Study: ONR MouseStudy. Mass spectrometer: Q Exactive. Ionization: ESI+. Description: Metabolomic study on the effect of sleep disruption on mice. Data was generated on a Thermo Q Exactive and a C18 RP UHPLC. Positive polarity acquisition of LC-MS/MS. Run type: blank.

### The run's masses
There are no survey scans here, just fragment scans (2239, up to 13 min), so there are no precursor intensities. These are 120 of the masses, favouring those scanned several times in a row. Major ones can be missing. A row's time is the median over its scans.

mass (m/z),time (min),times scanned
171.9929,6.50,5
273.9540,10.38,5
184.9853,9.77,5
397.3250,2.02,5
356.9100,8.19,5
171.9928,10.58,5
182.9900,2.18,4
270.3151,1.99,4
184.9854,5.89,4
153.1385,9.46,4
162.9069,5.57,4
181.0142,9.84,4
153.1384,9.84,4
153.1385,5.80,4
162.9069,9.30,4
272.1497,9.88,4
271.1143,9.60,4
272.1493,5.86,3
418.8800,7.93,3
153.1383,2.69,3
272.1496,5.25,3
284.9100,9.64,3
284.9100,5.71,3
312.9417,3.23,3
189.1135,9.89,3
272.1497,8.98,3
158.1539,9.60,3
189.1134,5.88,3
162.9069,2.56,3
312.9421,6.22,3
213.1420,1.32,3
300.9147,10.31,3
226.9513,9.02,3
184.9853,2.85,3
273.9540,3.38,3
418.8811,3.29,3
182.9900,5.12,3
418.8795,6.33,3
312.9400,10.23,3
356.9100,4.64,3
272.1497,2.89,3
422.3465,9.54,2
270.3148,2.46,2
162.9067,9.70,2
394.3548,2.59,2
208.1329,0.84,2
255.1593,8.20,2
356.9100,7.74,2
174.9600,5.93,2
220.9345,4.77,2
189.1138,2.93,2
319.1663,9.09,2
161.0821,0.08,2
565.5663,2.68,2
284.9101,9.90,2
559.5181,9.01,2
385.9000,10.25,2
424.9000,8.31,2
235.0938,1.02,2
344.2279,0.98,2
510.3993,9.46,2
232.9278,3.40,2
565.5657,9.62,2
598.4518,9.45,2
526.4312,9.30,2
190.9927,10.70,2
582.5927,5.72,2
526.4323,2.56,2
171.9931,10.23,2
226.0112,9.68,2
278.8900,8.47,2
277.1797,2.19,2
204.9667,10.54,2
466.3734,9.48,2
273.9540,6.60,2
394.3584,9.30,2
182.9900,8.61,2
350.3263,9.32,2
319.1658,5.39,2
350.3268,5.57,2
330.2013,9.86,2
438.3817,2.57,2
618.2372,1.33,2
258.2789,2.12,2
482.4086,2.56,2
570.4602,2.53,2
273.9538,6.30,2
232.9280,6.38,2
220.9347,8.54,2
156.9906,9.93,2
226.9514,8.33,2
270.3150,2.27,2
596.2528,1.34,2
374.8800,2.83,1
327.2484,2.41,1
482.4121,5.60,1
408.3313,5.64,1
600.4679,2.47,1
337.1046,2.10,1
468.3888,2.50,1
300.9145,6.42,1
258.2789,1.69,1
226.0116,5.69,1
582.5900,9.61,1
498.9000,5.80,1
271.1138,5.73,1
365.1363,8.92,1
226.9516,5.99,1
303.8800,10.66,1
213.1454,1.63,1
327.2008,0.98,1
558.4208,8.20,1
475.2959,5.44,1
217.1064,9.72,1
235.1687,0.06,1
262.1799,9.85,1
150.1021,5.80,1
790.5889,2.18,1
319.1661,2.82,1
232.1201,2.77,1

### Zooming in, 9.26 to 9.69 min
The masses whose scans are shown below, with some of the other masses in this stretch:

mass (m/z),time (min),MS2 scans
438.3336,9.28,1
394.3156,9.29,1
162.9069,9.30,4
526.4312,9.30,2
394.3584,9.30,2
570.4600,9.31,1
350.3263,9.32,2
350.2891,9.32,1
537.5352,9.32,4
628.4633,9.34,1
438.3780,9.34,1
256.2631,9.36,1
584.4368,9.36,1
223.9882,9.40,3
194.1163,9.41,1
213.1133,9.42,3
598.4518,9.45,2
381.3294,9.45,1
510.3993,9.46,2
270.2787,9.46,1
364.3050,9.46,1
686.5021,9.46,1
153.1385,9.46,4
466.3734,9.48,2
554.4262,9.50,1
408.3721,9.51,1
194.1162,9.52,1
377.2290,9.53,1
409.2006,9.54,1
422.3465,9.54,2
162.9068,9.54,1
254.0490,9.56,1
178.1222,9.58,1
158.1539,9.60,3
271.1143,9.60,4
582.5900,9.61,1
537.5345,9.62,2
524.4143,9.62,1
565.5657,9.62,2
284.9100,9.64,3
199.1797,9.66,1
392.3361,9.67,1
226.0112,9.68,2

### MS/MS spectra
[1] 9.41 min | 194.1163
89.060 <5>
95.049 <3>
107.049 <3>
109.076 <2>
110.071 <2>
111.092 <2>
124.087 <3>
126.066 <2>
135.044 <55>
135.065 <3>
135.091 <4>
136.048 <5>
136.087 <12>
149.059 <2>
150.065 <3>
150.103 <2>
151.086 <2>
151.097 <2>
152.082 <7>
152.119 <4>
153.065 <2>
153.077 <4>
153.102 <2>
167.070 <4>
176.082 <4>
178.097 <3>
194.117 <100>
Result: Tentative composition C11H16NO2+. A better scan would help confirm this.
Peak formulas, by exact mass: 194.117 = C11H16NO2+ precursor; 135.044 = C8H7O2+ (C3H9N lost); 107.049 = C7H7O+ (C4H9NO lost); 95.049 = C6H7O+ (C5H9NO lost)

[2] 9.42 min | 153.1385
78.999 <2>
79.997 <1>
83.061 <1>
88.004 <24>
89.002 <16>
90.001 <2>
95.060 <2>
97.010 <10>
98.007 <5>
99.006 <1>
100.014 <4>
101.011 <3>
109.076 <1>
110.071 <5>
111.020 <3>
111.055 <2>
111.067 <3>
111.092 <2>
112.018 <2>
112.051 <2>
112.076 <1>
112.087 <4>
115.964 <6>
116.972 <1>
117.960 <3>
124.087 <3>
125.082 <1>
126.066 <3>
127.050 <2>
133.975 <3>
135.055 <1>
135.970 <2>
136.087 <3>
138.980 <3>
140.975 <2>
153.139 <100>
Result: Tentative composition C9H17N2+. Another ion of the same compound would help confirm this.

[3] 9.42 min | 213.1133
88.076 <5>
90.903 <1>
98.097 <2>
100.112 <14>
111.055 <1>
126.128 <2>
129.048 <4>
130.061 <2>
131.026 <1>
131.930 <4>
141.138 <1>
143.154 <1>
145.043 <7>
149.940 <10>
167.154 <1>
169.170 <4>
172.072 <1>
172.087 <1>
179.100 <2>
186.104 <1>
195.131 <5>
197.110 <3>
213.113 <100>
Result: The ion is C12H13N4+. Another ion of the same compound would help confirm this.

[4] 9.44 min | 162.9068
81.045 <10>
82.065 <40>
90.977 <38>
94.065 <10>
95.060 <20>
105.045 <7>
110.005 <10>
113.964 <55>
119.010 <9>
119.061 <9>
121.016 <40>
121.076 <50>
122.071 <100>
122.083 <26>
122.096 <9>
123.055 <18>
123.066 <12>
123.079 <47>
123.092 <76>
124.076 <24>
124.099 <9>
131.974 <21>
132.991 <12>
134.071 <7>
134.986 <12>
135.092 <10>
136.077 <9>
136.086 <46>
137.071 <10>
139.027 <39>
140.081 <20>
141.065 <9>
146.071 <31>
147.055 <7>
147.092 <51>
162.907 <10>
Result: No confident formula. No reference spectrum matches.

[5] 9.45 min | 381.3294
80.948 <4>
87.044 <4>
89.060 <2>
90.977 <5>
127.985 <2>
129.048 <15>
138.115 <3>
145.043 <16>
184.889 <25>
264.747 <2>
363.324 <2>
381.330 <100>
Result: Tentative composition C19H45N2O5+. Another ion of the same compound would help confirm this.

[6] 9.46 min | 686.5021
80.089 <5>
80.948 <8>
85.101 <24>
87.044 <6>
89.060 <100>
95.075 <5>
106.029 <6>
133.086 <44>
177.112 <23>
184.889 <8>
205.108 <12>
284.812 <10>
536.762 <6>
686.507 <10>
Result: Tentative composition C34H72NO12+.
Peak formulas, by exact mass: 686.507 = C34H72NO12+ precursor; 205.108 = C9H17O5+; 177.112 = C8H17O4+; 133.086 = C6H13O3+; 89.060 = C4H9O2+; 87.044 = C4H7O2+; 85.101 = C6H13+

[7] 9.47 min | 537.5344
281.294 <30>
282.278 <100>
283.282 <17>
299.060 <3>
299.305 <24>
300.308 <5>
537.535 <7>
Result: Tentatively N-[2-(hexadecanoylamino)ethyl]hexadecanamide, CCCCCCCCCCCCCCCC(=O)NCCNC(=O)CCCCCCCCCCCCCCC or a related isomer (C34H68N2O2, [M+H]+). Likely class: Fatty Acyls.
Peak formulas, by exact mass: 537.535 = C34H69N2O2+ precursor; 299.305 = C18H39N2O+; 282.278 = C18H36NO+; 281.294 = C18H37N2+
Structure candidates for C34H68N2O2 [M+H]+, most likely first: N-[2-(hexadecanoylamino)ethyl]hexadecanamide, CCCCCCCCCCCCCCCC(=O)NCCNC(=O)CCCCCCCCCCCCCCC: 0.49; something else: 0.51

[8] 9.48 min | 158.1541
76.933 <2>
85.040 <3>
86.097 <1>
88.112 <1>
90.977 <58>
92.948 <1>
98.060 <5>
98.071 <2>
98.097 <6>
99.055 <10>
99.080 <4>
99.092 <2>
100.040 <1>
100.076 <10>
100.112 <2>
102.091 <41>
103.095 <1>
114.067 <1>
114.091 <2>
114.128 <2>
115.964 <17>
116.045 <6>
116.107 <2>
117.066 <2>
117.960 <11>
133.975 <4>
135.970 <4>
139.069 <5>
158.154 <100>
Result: Ion C9H20NO+, likely [M+H]+ of C9H19NO; structure open.

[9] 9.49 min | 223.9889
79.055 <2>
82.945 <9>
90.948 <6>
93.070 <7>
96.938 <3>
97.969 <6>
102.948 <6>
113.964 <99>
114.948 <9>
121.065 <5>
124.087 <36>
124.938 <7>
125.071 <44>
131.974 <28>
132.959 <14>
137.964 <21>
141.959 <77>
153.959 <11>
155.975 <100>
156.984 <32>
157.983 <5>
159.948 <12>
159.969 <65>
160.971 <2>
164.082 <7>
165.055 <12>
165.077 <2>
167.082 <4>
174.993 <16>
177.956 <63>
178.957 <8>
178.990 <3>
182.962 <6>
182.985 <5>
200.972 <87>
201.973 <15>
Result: Likely inorganic or metal-containing ion.

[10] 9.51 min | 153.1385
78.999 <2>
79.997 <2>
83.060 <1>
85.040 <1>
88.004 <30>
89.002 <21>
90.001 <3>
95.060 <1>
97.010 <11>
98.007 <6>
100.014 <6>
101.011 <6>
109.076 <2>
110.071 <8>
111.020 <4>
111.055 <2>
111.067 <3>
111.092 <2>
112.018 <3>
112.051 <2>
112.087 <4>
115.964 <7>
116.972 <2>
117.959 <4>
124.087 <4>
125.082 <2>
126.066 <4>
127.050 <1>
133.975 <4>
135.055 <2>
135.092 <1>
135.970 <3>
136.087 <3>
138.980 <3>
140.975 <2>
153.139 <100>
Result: Tentative composition C9H17N2+. Another ion of the same compound would help confirm this.

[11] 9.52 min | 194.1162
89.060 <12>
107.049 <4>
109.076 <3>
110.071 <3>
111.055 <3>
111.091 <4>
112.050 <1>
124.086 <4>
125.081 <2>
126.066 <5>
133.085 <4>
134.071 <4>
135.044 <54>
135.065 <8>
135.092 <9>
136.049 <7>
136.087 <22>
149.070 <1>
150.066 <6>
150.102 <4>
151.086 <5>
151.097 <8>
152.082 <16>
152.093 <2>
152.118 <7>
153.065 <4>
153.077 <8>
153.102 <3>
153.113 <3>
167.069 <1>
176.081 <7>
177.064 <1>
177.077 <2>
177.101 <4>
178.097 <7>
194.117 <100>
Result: Tentative composition C11H16NO2+. A better scan would help confirm this.

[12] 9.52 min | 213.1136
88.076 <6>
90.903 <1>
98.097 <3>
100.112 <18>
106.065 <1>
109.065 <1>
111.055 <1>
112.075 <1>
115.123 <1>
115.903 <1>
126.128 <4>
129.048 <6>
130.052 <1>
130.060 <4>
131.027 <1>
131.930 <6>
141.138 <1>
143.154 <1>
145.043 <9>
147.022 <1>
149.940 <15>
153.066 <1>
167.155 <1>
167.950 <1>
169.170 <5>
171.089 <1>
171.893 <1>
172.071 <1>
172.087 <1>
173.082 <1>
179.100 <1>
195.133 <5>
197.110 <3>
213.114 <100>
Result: No confident formula. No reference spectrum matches.

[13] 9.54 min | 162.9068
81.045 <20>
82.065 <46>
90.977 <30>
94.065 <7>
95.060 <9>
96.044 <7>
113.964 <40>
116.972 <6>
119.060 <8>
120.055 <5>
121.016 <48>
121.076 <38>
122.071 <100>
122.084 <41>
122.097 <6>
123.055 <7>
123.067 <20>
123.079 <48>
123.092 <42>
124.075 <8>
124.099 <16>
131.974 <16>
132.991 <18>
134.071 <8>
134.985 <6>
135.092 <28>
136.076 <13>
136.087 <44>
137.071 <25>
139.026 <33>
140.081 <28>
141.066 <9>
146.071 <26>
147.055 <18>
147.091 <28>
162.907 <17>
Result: No confident formula. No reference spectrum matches.

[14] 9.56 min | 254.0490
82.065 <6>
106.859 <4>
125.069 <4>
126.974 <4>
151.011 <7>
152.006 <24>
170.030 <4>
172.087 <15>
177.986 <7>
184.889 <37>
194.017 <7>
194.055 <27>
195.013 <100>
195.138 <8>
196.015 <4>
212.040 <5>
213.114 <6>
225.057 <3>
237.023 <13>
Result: Precursor loses NH3 to 237.023. No confident formula. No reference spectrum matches.

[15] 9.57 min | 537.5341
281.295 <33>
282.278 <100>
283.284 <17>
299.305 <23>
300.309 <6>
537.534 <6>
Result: Tentatively N-[2-(hexadecanoylamino)ethyl]hexadecanamide, CCCCCCCCCCCCCCCC(=O)NCCNC(=O)CCCCCCCCCCCCCCC or a related isomer (C34H68N2O2, [M+H]+). Likely class: Fatty Acyls.
Peak formulas, by exact mass: 537.534 = C34H69N2O2+ precursor; 299.305 = C18H39N2O+; 282.278 = C18H36NO+; 281.295 = C18H37N2+
Structure candidates for C34H68N2O2 [M+H]+, most likely first: N-[2-(hexadecanoylamino)ethyl]hexadecanamide, CCCCCCCCCCCCCCCC(=O)NCCNC(=O)CCCCCCCCCCCCCCC: 0.49; something else: 0.51

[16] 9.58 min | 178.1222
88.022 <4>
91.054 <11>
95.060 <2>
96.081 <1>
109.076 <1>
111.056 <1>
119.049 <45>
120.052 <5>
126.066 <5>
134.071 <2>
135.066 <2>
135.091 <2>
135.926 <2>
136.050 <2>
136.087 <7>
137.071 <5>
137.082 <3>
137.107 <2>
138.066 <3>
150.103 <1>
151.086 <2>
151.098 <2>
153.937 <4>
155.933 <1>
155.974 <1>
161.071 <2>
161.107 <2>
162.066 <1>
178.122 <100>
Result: The ion is C11H16NO+. A better scan would help confirm this.
Peak formulas, by exact mass: 178.122 = C11H16NO+ precursor; 119.049 = C8H7O+ (C3H9N lost); 91.054 = C7H7+ (C4H9NO lost)

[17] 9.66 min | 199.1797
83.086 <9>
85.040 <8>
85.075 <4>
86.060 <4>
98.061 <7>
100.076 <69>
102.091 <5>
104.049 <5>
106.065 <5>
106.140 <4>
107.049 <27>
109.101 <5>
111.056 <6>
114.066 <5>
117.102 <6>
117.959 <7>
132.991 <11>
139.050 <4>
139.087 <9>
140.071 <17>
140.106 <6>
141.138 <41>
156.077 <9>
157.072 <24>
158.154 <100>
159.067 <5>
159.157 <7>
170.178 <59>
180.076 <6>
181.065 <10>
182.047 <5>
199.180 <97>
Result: Tentative composition C11H23N2O+.
Peak formulas, by exact mass: 199.180 = C11H23N2O+ precursor; 158.154 = C9H20NO+ (C2H3N lost); 141.138 = C8H17N2+ (C3H6O lost); 140.106 = C8H14NO+ (C3H9N lost); 117.102 = C5H13N2O+ (C6H10 lost); 109.101 = C8H13+ (C3H10N2O lost); 107.049 = C7H7O+; 106.065 = C7H8N+; 102.091 = C5H12NO+ (C6H11N lost); 100.076 = C5H10NO+ (C6H13N lost); 98.061 = C5H8NO+ (C6H15N lost); 86.060 = C4H8NO+ (C7H15N lost); 85.075 = C4H9N2+ (C7H14O lost); 85.040 = C3H5N2O+ (C8H18 lost); 83.086 = C6H11+ (C5H12N2O lost)

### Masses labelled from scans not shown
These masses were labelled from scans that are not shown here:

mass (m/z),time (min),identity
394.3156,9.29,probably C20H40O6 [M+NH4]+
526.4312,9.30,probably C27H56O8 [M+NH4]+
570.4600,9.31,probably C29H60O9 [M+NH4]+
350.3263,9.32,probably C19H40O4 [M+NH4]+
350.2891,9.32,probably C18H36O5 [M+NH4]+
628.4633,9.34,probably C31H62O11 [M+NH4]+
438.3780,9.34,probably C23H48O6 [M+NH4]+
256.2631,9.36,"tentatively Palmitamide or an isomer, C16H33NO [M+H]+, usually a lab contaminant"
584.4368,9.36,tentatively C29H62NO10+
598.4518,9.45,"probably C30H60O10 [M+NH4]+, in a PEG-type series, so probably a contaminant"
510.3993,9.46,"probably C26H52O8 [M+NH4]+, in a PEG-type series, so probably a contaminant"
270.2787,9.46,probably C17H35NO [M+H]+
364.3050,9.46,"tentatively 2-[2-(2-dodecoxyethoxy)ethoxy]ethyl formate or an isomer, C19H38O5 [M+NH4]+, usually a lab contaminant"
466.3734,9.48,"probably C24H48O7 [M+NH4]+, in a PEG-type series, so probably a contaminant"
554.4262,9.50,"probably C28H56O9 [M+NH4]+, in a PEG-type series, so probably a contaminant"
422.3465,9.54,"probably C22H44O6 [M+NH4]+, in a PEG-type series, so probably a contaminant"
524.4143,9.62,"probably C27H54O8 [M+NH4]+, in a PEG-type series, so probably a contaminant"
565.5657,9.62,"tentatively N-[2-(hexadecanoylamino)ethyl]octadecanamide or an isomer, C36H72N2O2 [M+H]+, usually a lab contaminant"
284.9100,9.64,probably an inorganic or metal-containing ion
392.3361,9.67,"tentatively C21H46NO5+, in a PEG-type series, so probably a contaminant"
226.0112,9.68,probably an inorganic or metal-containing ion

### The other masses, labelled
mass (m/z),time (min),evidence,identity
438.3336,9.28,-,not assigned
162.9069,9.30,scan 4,not assigned
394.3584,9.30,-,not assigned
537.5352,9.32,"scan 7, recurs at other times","tentatively N-[2-(hexadecanoylamino)ethyl]hexadecanamide or an isomer, C34H68N2O2 [M+H]+, usually a lab contaminant (perhaps background, or a peak's tail)"
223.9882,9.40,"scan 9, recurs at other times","probably an inorganic or metal-containing ion (perhaps background, or a peak's tail)"
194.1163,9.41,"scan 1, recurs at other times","tentatively C11H16NO2+ (perhaps background, or a peak's tail)"
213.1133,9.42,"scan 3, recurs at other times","probably C12H13N4+ (perhaps background, or a peak's tail)"
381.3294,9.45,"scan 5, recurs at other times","tentatively C19H45N2O5+ (perhaps background, or a peak's tail)"
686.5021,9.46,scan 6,"tentatively C34H72NO12+, in a PEG-type series, so probably a contaminant"
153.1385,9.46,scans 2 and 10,tentatively C9H17N2+
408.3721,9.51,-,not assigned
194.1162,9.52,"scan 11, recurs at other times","tentatively C11H16NO2+ (perhaps background, or a peak's tail)"
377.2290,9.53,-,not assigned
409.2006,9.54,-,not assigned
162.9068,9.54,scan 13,not assigned
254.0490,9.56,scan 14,not assigned
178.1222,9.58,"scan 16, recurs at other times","probably C11H16NO+ (perhaps background, or a peak's tail)"
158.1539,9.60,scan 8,probably C9H19NO [M+H]+
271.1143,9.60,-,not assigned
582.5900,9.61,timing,"probably [M+NH4]+ of the molecule that gives 565.5657 (tentatively N-[2-(hexadecanoylamino)ethyl]octadecanamide or an isomer), usually a lab contaminant"
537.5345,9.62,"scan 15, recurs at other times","tentatively N-[2-(hexadecanoylamino)ethyl]hexadecanamide or an isomer, C34H68N2O2 [M+H]+, usually a lab contaminant (perhaps background, or a peak's tail)"
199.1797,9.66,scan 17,tentatively C11H23N2O+

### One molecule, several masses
- At 9.62 min, 2 masses probably come from one molecule, tentatively N-[2-(hexadecanoylamino)ethyl]octadecanamide or an isomer (C36H72N2O2), usually a lab contaminant: 565.5657 [M+H]+ and 582.5900 [M+NH4]+.